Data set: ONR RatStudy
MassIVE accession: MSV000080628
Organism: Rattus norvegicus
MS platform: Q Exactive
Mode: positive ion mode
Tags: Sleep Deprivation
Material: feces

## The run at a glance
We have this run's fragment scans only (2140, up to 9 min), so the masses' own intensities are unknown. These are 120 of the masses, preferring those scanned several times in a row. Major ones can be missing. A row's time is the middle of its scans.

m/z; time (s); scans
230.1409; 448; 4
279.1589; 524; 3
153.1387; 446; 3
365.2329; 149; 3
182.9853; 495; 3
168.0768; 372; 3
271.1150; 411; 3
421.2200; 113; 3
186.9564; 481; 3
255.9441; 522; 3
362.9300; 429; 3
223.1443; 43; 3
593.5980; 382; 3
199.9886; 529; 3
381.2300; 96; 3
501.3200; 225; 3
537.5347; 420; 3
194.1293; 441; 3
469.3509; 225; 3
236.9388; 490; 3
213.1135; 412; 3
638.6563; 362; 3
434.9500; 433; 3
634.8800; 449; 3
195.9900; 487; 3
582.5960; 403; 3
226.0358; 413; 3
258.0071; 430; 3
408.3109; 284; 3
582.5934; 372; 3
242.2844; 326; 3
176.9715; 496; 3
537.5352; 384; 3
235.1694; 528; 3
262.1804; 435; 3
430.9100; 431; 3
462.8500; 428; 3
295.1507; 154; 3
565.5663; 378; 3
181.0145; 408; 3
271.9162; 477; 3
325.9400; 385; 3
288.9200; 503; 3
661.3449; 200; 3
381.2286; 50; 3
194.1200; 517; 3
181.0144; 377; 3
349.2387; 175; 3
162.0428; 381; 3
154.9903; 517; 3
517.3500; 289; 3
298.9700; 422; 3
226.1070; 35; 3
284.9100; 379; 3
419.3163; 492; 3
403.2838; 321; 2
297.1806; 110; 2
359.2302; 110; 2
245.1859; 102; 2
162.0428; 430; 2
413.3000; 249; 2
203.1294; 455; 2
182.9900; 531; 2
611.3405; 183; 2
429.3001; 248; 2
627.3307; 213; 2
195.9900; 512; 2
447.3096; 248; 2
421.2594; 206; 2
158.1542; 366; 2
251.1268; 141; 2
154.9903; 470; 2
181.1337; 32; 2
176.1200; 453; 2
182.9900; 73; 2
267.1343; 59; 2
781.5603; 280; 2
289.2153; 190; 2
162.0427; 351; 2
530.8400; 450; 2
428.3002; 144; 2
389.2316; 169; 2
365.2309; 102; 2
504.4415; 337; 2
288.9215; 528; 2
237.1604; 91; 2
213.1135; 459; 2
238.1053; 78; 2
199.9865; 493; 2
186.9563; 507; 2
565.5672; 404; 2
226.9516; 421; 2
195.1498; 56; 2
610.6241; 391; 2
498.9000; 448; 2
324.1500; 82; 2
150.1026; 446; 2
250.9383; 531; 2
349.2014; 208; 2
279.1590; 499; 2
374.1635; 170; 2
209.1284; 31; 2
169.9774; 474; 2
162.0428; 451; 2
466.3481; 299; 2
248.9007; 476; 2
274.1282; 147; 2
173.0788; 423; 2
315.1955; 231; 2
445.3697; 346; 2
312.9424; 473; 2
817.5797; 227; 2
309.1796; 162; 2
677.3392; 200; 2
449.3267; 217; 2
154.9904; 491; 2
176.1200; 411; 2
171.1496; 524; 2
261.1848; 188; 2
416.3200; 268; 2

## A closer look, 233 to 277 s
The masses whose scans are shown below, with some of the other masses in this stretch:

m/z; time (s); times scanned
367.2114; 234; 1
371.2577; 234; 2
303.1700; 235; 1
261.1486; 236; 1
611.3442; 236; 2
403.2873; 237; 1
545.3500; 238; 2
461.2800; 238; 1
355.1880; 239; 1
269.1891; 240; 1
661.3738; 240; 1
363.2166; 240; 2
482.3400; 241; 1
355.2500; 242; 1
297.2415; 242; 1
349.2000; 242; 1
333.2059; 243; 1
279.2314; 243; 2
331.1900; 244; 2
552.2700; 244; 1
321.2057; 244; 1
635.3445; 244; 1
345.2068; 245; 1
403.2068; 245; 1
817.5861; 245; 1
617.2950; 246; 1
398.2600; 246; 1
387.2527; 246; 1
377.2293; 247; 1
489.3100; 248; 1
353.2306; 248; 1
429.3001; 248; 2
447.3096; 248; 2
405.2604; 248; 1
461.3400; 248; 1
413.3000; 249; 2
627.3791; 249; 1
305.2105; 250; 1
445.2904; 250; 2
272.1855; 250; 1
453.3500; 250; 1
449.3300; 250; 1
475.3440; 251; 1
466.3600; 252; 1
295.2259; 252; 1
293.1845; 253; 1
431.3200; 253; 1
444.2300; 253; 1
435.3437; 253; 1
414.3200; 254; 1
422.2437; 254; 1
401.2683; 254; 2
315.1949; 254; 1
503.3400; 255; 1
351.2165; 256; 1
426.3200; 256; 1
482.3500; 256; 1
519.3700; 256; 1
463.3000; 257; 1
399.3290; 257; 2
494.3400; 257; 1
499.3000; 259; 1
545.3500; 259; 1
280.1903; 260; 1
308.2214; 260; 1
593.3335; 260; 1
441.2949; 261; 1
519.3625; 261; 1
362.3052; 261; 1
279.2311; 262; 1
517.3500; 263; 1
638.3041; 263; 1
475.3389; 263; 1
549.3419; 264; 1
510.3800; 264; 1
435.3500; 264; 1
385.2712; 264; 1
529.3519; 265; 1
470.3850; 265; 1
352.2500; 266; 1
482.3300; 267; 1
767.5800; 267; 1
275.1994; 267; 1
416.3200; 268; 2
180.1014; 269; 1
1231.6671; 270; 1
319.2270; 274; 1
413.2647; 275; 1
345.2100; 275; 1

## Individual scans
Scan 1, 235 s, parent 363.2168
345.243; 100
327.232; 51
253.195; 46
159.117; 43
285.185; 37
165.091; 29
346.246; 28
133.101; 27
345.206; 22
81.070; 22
Ion C21H31O5+, likely [M+H]+ of C21H30O5; structure open. A better scan would help confirm this.
Peak formulas, by exact mass:
- m/z 345.206 C21H29O4+ loss of H2O
- m/z 285.185 C19H25O2+ loss of C2H6O3
- m/z 253.195 C19H25+ loss of C2H6O5
- m/z 165.091 C10H13O2+ loss of C11H18O3
- m/z 159.117 C12H15+
- m/z 133.101 C10H13+
- m/z 81.070 C6H9+

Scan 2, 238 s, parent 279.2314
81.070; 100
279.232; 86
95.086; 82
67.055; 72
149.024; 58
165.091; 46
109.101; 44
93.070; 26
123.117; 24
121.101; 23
The ion is C18H31O2+.
Peak formulas, by exact mass:
- m/z 279.232 precursor
- m/z 165.091 C10H13O2+ loss of C8H18
- m/z 123.117 C9H15+ loss of C9H16O2
- m/z 121.101 C9H13+ loss of C9H18O2
- m/z 109.101 C8H13+ loss of C10H18O2
- m/z 95.086 C7H11+ loss of C11H20O2
- m/z 93.070 C7H9+ loss of C11H22O2
- m/z 81.070 C6H9+ loss of C12H22O2
- m/z 67.055 C5H7+

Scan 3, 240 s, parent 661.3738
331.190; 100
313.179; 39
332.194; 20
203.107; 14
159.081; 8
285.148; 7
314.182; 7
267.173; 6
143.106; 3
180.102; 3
The ion is C40H53O8+.
Peak formulas, by exact mass:
- m/z 331.190 C20H27O4+
- m/z 313.179 C20H25O3+
- m/z 285.148 C18H21O3+
- m/z 267.173 C19H23O+
- m/z 203.107 C13H15O2+
- m/z 159.081 C11H11O+

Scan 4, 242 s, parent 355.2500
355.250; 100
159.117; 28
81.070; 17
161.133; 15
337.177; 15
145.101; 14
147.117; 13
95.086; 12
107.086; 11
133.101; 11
Ion C20H35O5+, likely [M+H]+ of C20H34O5; structure open.
Peak formulas, by exact mass:
- m/z 355.250 precursor
- m/z 161.133 C12H17+ loss of C8H18O5
- m/z 159.117 C12H15+
- m/z 147.117 C11H15+
- m/z 145.101 C11H13+
- m/z 133.101 C10H13+
- m/z 107.086 C8H11+
- m/z 95.086 C7H11+
- m/z 81.070 C6H9+

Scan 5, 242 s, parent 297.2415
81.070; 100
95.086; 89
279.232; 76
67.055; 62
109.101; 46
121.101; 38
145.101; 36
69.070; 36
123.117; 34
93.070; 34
A weak lead: FA 18:1;O2, C18H34O4, [M+H-H2O]+.
Peak formulas, by exact mass:
- m/z 279.232 C18H31O2+ loss of H2O
- m/z 145.101 C11H13+
- m/z 123.117 C9H15+ loss of C9H18O3
- m/z 121.101 C9H13+ loss of C9H20O3
- m/z 109.101 C8H13+ loss of C10H20O3
- m/z 95.086 C7H11+
- m/z 93.070 C7H9+
- m/z 81.070 C6H9+
- m/z 69.070 C5H9+
- m/z 67.055 C5H7+

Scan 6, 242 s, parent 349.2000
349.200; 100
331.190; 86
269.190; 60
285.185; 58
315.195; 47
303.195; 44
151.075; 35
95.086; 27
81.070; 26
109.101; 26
The ion is C20H29O5+.
Peak formulas, by exact mass:
- m/z 349.200 precursor
- m/z 331.190 C20H27O4+ loss of H2O
- m/z 303.195 C19H27O3+ loss of CH2O2
- m/z 285.185 C19H25O2+ loss of CH2O2 + H2O
- m/z 269.190 C19H25O+ loss of CH4O4
- m/z 151.075 C9H11O2+ loss of C11H18O3
- m/z 109.101 C8H13+
- m/z 95.086 C7H11+
- m/z 81.070 C6H9+

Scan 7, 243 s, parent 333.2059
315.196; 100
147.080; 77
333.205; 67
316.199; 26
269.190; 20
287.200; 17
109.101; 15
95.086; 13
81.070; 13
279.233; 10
Ion C20H29O4+, likely [M+H]+ of C20H28O4; structure open.
Peak formulas, by exact mass:
- m/z 333.205 precursor
- m/z 315.196 C20H27O3+ loss of H2O
- m/z 287.200 C19H27O2+ loss of CH2O2
- m/z 269.190 C19H25O+ loss of CH2O2 + H2O
- m/z 147.080 C10H11O+ loss of C10H18O3
- m/z 109.101 C8H13+
- m/z 95.086 C7H11+
- m/z 81.070 C6H9+
Chance of each structure for C20H28O4 [M+H]+:
- C=C1C(=O)C23CCC4C(C)(C(=O)O)CCCC4(C)C2CCC1(O)C3 (12%)
- CC(C)(O)c1ccc2c(c1)C(O)CC1C(C)(C(=O)O)CCCC21C (8%)
- 9-Hydroxy-15-oxokaur-16-en-19-oic acid, C=C1C(=O)C23CCC4C(C)(C(=O)O)CCCC4(C)C2(O)CCC1C3 (7%)
- C=C1C(=O)C23CCC4C(C)(C(=O)O)CCCC4(C)C2C(O)CC1C3 (4%)
- CC1(C(=O)O)CCCC2(C)C3CCC4(O)CC3(C=C4C=O)CCC12 (3%)
- other (66%)

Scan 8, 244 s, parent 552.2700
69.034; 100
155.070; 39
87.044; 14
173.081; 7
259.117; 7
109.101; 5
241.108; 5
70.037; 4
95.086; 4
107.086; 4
[M+NH4]+ of C24H38O13, probably CC(O)CC(=O)OC(C)CC(=O)OC(C)CC(=O)OC(C)CC(=O)OC(C)CC(=O)OC(C)CC(=O)O.
Peak formulas, by exact mass:
- m/z 259.117 C12H19O6+
- m/z 241.108 C12H17O5+
- m/z 173.081 C8H13O4+
- m/z 155.070 C8H11O3+
- m/z 109.101 C8H13+
- m/z 95.086 C7H11+
- m/z 87.044 C4H7O2+
- m/z 69.034 C4H5O+
Chance of each structure for C24H38O13 [M+NH4]+:
- CC(O)CC(=O)OC(C)CC(=O)OC(C)CC(=O)OC(C)CC(=O)OC(C)CC(=O)OC(C)CC(=O)O (77%)
- other (23%)

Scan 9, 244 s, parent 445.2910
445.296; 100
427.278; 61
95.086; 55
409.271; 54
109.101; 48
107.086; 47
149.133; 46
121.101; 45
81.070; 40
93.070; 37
Precursor loses 2 H2O to 409.271. Candidate ion formulas, none certain: C22H41N2O7+ 0.69. Top candidate: [M+H]+ of C22H40N2O7. If C22H41N2O7+: assigned ions: 427.278 C22H39N2O6+, 409.271 C22H37N2O5+, 149.133 C11H17+, 121.101 C9H13+, 109.101 C8H13+, 107.086 C8H11+, 95.086 C7H11+, 93.070 C7H9+, 81.070 C6H9+. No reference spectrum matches.

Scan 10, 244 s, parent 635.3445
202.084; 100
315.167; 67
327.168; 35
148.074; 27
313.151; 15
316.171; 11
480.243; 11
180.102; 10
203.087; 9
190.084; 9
Ion formula probably C33H48N4NaO7+.
Peak formulas, by exact mass:
- m/z 480.243 C31H32N2O3+•
- m/z 202.084 C10H13NNaO2+
- m/z 190.084 C9H13NNaO2+
- m/z 180.102 C10H14NO2+
- m/z 148.074 C7H11NNaO+

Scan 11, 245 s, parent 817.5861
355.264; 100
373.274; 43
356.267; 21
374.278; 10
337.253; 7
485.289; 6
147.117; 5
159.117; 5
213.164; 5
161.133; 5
The ion is C48H81O10+.
Peak formulas, by exact mass:
- m/z 485.289 C29H41O6+
- m/z 373.274 C24H37O3+
- m/z 355.264 C24H35O2+
- m/z 337.253 C24H33O+
- m/z 213.164 C16H21+
- m/z 161.133 C12H17+
- m/z 159.117 C12H15+
- m/z 147.117 C11H15+

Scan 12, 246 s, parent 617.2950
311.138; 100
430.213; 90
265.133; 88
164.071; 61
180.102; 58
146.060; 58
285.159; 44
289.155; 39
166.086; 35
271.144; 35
Ion C34H41N4O7+, likely [M+H]+ of C34H40N4O7; structure open.
Peak formulas, by exact mass:
- m/z 430.213 C26H28N3O3+ loss of C8H13NO4
- m/z 311.138 C18H19N2O3+
- m/z 289.155 C16H21N2O3+
- m/z 285.159 C17H21N2O2+
- m/z 271.144 C16H19N2O2+
- m/z 265.133 C17H17N2O+
- m/z 180.102 C10H14NO2+
- m/z 166.086 C9H12NO2+
- m/z 164.071 C9H10NO2+
- m/z 146.060 C9H8NO+
Chance of each structure for C34H40N4O7 [M+H]+:
- C=CC1=C(C)C(Cc2[nH]c(C3c4[nH]c(Cc5[nH]c(C=O)c(C)c5CC)c(C)c4C(O)C3C(=O)O)c(CCC(=O)O)c2C)NC1=O (in silico) (11%)
- other (89%)

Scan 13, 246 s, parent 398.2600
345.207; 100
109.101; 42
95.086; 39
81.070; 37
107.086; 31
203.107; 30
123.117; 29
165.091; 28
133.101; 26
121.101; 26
Small ions: 133.101 C10H13+, 123.117 C9H15+, 121.101 C9H13+, 109.101 C8H13+, 107.086 C8H11+, 95.086 C7H11+, 81.070 C6H9+. No formula scored well. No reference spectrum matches.

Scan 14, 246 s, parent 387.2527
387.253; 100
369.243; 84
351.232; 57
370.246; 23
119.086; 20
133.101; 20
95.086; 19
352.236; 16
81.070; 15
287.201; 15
The ion is C24H35O4+. Likely class: Steroids and steroid derivatives.
Peak formulas, by exact mass:
- m/z 387.253 precursor
- m/z 369.243 C24H33O3+ loss of H2O
- m/z 351.232 C24H31O2+ loss of 2 H2O
- m/z 287.201 C19H27O2+ loss of C5H8O2
- m/z 133.101 C10H13+
- m/z 119.086 C9H11+
- m/z 95.086 C7H11+
- m/z 81.070 C6H9+

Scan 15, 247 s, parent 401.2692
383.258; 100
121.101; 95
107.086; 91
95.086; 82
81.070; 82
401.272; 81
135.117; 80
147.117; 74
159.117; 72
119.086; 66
The ion is C25H37O4+.
Peak formulas, by exact mass:
- m/z 401.272 precursor
- m/z 383.258 C25H35O3+ loss of H2O
- m/z 159.117 C12H15+
- m/z 147.117 C11H15+
- m/z 135.117 C10H15+
- m/z 121.101 C9H13+
- m/z 119.086 C9H11+
- m/z 107.086 C8H11+
- m/z 95.086 C7H11+
- m/z 81.070 C6H9+

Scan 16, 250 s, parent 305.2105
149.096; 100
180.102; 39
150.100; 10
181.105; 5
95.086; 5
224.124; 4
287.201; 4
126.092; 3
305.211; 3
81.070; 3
Ion C19H29O3+, likely [M+H]+ of C19H28O3; structure open.
Peak formulas, by exact mass:
- m/z 305.211 precursor
- m/z 287.201 C19H27O2+ loss of H2O
- m/z 149.096 C10H13O+ loss of C9H16O2
- m/z 95.086 C7H11+
Chance of each structure for C19H28O3 [M+H]+:
- Cc1cc(C)c2c(c1C)OC(C)(CCCC(C)C(=O)O)CC2 (in silico) (15%)
- other (85%)

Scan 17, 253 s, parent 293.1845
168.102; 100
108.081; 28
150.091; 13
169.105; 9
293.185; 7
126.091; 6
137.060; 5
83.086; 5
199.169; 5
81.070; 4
The ion is C16H25N2O3+.
Peak formulas, by exact mass:
- m/z 293.185 precursor
- m/z 199.169 C12H23O2+ loss of C4H2N2O
- m/z 168.102 C9H14NO2+ loss of C7H11NO
- m/z 150.091 C9H12NO+ loss of C7H13NO2
- m/z 137.060 C8H9O2+ loss of C8H16N2O
- m/z 126.091 C7H12NO+ loss of C9H13NO2
- m/z 108.081 C7H10N+ loss of C9H15NO3
- m/z 83.086 C6H11+
- m/z 81.070 C6H9+

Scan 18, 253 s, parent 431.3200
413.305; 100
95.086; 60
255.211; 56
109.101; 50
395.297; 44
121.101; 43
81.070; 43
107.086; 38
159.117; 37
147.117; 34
Small ions: 159.117 C12H15+, 147.117 C11H15+, 121.101 C9H13+, 109.101 C8H13+, 107.086 C8H11+, 95.086 C7H11+, 81.070 C6H9+. No formula scored well. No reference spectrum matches.

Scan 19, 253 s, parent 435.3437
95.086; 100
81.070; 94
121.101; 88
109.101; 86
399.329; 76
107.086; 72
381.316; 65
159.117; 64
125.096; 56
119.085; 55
The ion is C27H47O4+. Another ion of the same compound would help confirm this.
Peak formulas, by exact mass:
- m/z 399.329 C27H43O2+ loss of 2 H2O
- m/z 381.316 C27H41O+ loss of 3 H2O
- m/z 159.117 C12H15+
- m/z 125.096 C8H13O+
- m/z 121.101 C9H13+
- m/z 119.085 C9H11+
- m/z 109.101 C8H13+
- m/z 107.086 C8H11+
- m/z 95.086 C7H11+
- m/z 81.070 C6H9+

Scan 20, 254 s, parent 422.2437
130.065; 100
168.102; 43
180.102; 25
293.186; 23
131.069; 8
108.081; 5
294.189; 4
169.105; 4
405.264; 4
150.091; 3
Ion C25H32N3O3+, likely [M+H]+ of C25H31N3O3; structure open.
Peak formulas, by exact mass:
- m/z 293.186 C16H25N2O3+ loss of C9H7N
- m/z 180.102 C10H14NO2+
- m/z 168.102 C9H14NO2+
- m/z 130.065 C9H8N+
- m/z 108.081 C7H10N+

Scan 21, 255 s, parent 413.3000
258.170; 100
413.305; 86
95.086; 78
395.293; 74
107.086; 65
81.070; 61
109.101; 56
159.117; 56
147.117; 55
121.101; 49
Candidate ion formulas, none certain: C22H41N2O5+ 0.75. Top candidate: [M+H]+ of C22H40N2O5. If C22H41N2O5+: fragment formulas: 395.293 C22H39N2O4+, 258.170 C13H24NO4+, 159.117 C12H15+, 147.117 C11H15+, 121.101 C9H13+, 109.101 C8H13+, 107.086 C8H11+, 95.086 C7H11+, 81.070 C6H9+. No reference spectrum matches.

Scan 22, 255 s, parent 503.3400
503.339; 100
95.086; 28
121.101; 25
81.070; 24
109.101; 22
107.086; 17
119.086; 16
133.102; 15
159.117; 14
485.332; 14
The ion is C30H47O6+.
Peak formulas, by exact mass:
- m/z 503.339 precursor
- m/z 159.117 C12H15+
- m/z 133.102 C10H13+
- m/z 121.101 C9H13+
- m/z 119.086 C9H11+
- m/z 109.101 C8H13+
- m/z 107.086 C8H11+
- m/z 95.086 C7H11+
- m/z 81.070 C6H9+

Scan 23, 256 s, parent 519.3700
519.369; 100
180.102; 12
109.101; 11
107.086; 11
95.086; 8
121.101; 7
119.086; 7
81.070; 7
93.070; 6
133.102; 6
Small ions: 133.102 C10H13+, 121.101 C9H13+, 119.086 C9H11+, 109.101 C8H13+, 107.086 C8H11+, 95.086 C7H11+, 93.070 C7H9+, 81.070 C6H9+. No formula scored well. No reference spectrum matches.

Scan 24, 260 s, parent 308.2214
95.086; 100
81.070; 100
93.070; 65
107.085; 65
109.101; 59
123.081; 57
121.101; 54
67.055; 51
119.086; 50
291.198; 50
Ion formula probably C18H30NO3+.
Peak formulas, by exact mass:
- m/z 123.081 C8H11O+ loss of C10H19NO2
- m/z 121.101 C9H13+ loss of C9H17NO3
- m/z 119.086 C9H11+ loss of C9H19NO3
- m/z 109.101 C8H13+ loss of C10H17NO3
- m/z 107.085 C8H11+
- m/z 95.086 C7H11+
- m/z 93.070 C7H9+
- m/z 81.070 C6H9+
- m/z 67.055 C5H7+

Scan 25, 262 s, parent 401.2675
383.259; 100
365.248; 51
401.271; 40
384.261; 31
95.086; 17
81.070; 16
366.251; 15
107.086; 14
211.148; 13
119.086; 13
The ion is C25H37O4+.
Peak formulas, by exact mass:
- m/z 401.271 precursor
- m/z 383.259 C25H35O3+ loss of H2O
- m/z 365.248 C25H33O2+ loss of 2 H2O
- m/z 211.148 C16H19+ loss of C9H18O4
- m/z 119.086 C9H11+
- m/z 107.086 C8H11+
- m/z 95.086 C7H11+
- m/z 81.070 C6H9+

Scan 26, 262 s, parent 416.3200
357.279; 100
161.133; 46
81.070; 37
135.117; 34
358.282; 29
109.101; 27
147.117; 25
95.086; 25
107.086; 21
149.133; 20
Small ions: 161.133 C12H17+, 149.133 C11H17+, 147.117 C11H15+, 135.117 C10H15+, 109.101 C8H13+, 107.086 C8H11+, 95.086 C7H11+, 81.070 C6H9+. No formula scored well. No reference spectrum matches.

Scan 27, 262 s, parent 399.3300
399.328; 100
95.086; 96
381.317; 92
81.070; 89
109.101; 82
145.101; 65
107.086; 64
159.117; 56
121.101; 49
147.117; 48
Small ions: 159.117 C12H15+, 147.117 C11H15+, 145.101 C11H13+, 121.101 C9H13+, 109.101 C8H13+, 107.086 C8H11+, 95.086 C7H11+, 81.070 C6H9+. Candidate ion formulas, none certain: C24H47O2S+ 0.31. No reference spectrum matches.

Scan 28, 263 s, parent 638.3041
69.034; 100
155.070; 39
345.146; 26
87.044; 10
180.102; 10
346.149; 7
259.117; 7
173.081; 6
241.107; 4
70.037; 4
[M+NH4]+ of C28H44O15, probably CC(O)CC(=O)OC(C)CC(=O)OC(C)CC(=O)OC(C)CC(=O)OC(C)CC(=O)OC(C)CC(=O)OC(C)CC(=O)O.
Peak formulas, by exact mass:
- m/z 259.117 C12H19O6+
- m/z 180.102 C10H14NO2+
- m/z 173.081 C8H13O4+
- m/z 155.070 C8H11O3+
- m/z 87.044 C4H7O2+
- m/z 69.034 C4H5O+
Chance of each structure for C28H44O15 [M+NH4]+:
- CC(O)CC(=O)OC(C)CC(=O)OC(C)CC(=O)OC(C)CC(=O)OC(C)CC(=O)OC(C)CC(=O)OC(C)CC(=O)O (76%)
- other (24%)

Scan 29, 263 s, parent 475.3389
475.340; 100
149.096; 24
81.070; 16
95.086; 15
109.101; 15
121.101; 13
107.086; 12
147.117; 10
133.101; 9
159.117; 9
The ion is C27H48NaO5+. Another ion of the same compound would help confirm this.
Peak formulas, by exact mass:
- m/z 475.340 precursor
- m/z 159.117 C12H15+
- m/z 149.096 C10H13O+
- m/z 147.117 C11H15+
- m/z 133.101 C10H13+
- m/z 121.101 C9H13+
- m/z 109.101 C8H13+
- m/z 107.086 C8H11+
- m/z 95.086 C7H11+
- m/z 81.070 C6H9+

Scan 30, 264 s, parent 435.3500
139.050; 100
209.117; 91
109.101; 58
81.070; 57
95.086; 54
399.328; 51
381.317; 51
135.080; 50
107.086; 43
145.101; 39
The ion is C27H47O4+. Another ion of the same compound would help confirm this.
Peak formulas, by exact mass:
- m/z 399.328 C27H43O2+ loss of 2 H2O
- m/z 381.317 C27H41O+ loss of 3 H2O
- m/z 209.117 C12H17O3+
- m/z 145.101 C11H13+
- m/z 135.080 C9H11O+
- m/z 109.101 C8H13+
- m/z 107.086 C8H11+
- m/z 95.086 C7H11+
- m/z 81.070 C6H9+

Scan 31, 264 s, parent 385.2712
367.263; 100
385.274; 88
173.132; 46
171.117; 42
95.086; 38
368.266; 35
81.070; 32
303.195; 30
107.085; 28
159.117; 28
The ion is C25H37O3+. Likely class: Steroids and steroid derivatives.
Peak formulas, by exact mass:
- m/z 385.274 precursor
- m/z 367.263 C25H35O2+ loss of H2O
- m/z 303.195 C19H27O3+ loss of C6H10
- m/z 173.132 C13H17+
- m/z 171.117 C13H15+
- m/z 159.117 C12H15+
- m/z 107.085 C8H11+
- m/z 95.086 C7H11+
- m/z 81.070 C6H9+

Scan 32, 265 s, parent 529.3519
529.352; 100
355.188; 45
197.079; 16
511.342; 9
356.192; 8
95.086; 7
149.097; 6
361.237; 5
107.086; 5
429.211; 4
Ion C30H50NaO6+, likely [M+Na]+ of C30H50O6; structure open.
Peak formulas, by exact mass:
- m/z 529.352 precursor
- m/z 511.342 C30H48NaO5+ loss of H2O
- m/z 355.188 C20H28NaO4+ loss of C10H22O2
- m/z 197.079 C8H14NaO4+
- m/z 149.097 C10H13O+
- m/z 107.086 C8H11+
- m/z 95.086 C7H11+

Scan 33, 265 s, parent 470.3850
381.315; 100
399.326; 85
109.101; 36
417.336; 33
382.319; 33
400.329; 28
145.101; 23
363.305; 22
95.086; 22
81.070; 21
Ion C27H52NO5+, likely [M+NH4]+ of C27H48O5; structure open.
Peak formulas, by exact mass:
- m/z 417.336 C27H45O3+ loss of 2 H2O + NH3
- m/z 399.326 C27H43O2+
- m/z 381.315 C27H41O+
- m/z 145.101 C11H13+
- m/z 109.101 C8H13+
- m/z 95.086 C7H11+
- m/z 81.070 C6H9+
Chance of each structure for C27H48O5 [M+NH4]+:
- 5beta-Bufol, CC(CCCC(C)(O)CO)C1CCC2C3C(O)CC4CC(O)CCC4(C)C3CC(O)C12C (14%)
- 5b-Cholestane-3a,7a,12a,24,25-pentol, CC(CCC(O)C(C)(C)O)C1CCC2C3C(O)CC4CC(O)CCC4(C)C3CC(O)C12C (8%)
- 5b-Cholestane-3a,7a,12a,23R,25-pentol, CC(CC(O)CC(C)(C)O)C1CCC2C3C(O)CC4CC(O)CCC4(C)C3CC(O)C12C (5%)
- 5beta-cholestane-3alpha,7alpha,12alpha,24,26-pentol, CC(CO)C(O)CCC(C)C1CCC2C3C(O)CC4CC(O)CCC4(C)C3CC(O)C12C (4%)
- other (69%)

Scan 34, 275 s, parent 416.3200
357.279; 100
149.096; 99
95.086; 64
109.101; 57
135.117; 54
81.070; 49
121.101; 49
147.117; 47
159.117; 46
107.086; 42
Small ions: 159.117 C12H15+, 147.117 C11H15+, 135.117 C10H15+, 121.101 C9H13+, 109.101 C8H13+, 107.086 C8H11+, 95.086 C7H11+, 81.070 C6H9+. No formula scored well. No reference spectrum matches.

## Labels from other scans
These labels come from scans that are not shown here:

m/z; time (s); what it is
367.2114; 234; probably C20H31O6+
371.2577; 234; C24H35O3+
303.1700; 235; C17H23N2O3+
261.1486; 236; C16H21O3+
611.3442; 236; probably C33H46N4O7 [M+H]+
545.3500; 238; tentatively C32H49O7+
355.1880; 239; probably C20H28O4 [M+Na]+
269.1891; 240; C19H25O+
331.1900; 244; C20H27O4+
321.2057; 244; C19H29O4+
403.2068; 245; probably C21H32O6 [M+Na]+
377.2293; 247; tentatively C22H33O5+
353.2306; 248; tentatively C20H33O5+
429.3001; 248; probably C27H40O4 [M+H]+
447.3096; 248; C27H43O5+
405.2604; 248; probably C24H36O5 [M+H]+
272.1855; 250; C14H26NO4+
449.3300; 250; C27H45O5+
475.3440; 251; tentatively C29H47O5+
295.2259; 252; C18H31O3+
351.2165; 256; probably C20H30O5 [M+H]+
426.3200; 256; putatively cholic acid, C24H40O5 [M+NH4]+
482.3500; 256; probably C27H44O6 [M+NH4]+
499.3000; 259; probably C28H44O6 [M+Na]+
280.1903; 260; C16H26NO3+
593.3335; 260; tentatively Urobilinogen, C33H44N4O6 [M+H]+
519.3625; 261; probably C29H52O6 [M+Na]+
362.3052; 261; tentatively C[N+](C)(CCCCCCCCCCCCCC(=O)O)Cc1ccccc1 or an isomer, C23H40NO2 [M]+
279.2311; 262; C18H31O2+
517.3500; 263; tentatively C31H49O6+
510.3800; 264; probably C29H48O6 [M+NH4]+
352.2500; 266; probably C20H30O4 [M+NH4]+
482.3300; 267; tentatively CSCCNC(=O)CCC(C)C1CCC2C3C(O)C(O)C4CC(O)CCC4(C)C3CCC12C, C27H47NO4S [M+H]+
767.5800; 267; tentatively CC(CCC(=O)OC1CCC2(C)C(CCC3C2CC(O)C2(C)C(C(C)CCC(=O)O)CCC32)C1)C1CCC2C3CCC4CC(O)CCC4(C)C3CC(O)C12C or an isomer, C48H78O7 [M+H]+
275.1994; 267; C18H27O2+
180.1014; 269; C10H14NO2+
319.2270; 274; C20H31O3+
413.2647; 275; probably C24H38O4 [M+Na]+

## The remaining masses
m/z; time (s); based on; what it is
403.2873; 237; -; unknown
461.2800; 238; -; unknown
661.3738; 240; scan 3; C40H53O8+
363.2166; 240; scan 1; probably C21H30O5 [M+H]+
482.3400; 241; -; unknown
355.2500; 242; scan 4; probably C20H34O5 [M+H]+
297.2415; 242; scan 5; tentatively FA 18:1;O2, C18H34O4 [M+H-H2O]+
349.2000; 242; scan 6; C20H29O5+
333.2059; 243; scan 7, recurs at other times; probably C20H28O4 [M+H]+ (perhaps background, or a peak's tail)
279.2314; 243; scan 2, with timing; probably [M+H-2H2O]+ of the molecule that gives 297.2415 (tentatively FA 18:1;O2)
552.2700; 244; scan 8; likely CC(O)CC(=O)OC(C)CC(=O)OC(C)CC(=O)OC(C)CC(=O)OC(C)CC(=O)OC(C)CC(=O)O, C24H38O13 [M+NH4]+, usually a lab contaminant
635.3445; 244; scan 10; tentatively C33H48N4NaO7+
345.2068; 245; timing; probably [M+H-H2O]+ of the molecule that gives 363.2166 (C21H30O5)
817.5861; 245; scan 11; C48H81O10+
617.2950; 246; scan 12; probably C34H40N4O7 [M+H]+
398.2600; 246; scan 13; unknown
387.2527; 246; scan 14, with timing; probably [M+H-H2O]+ of the molecule that gives 405.2604 (C24H36O5)
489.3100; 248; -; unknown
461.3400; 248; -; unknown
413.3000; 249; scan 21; unknown
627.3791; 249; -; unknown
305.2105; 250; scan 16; probably C19H28O3 [M+H]+
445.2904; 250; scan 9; unknown
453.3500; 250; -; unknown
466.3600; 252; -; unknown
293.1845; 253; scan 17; C16H25N2O3+
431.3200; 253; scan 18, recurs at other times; unknown (perhaps background, or a peak's tail)
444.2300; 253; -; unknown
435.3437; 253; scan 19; probably C27H47O4+
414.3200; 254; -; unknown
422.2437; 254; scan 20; probably C25H31N3O3 [M+H]+
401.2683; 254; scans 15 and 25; C25H37O4+
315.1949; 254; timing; probably [M+H-2H2O]+ of the molecule that gives 351.2165 (C20H30O5)
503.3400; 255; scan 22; C30H47O6+
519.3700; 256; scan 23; unknown
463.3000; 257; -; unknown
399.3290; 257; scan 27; unknown
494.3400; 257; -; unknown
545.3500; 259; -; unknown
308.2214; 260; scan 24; tentatively C18H30NO3+
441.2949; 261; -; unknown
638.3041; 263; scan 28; likely CC(O)CC(=O)OC(C)CC(=O)OC(C)CC(=O)OC(C)CC(=O)OC(C)CC(=O)OC(C)CC(=O)OC(C)CC(=O)O, C28H44O15 [M+NH4]+, usually a lab contaminant
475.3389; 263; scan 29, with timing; probably [M+Na]+ of the molecule that gives 470.3850 (C27H48O5)
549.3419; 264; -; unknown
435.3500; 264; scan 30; probably C27H47O4+
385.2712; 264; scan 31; C25H37O3+
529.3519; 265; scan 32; probably C30H50O6 [M+Na]+
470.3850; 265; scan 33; probably C27H48O5 [M+NH4]+
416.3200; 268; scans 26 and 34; unknown
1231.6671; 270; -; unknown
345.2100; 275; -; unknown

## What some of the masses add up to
- At 240 s, 2 masses probably come from one molecule, C21H30O5: 363.2166 [M+H]+ and 345.2068 [M+H-H2O]+.
- At 242 s, 2 masses probably come from one molecule, tentatively FA 18:1;O2 (C18H34O4): 297.2415 [M+H-H2O]+ and 279.2314 [M+H-2H2O]+.
- At 248 s, 2 masses probably come from one molecule, C24H36O5: 405.2604 [M+H]+ and 387.2527 [M+H-H2O]+.
- At 256 s, 2 masses probably come from one molecule, C20H30O5: 351.2165 [M+H]+ and 315.1949 [M+H-2H2O]+.
- At 265 s, 2 masses probably come from one molecule, C27H48O5: 470.3850 [M+NH4]+ and 475.3389 [M+Na]+.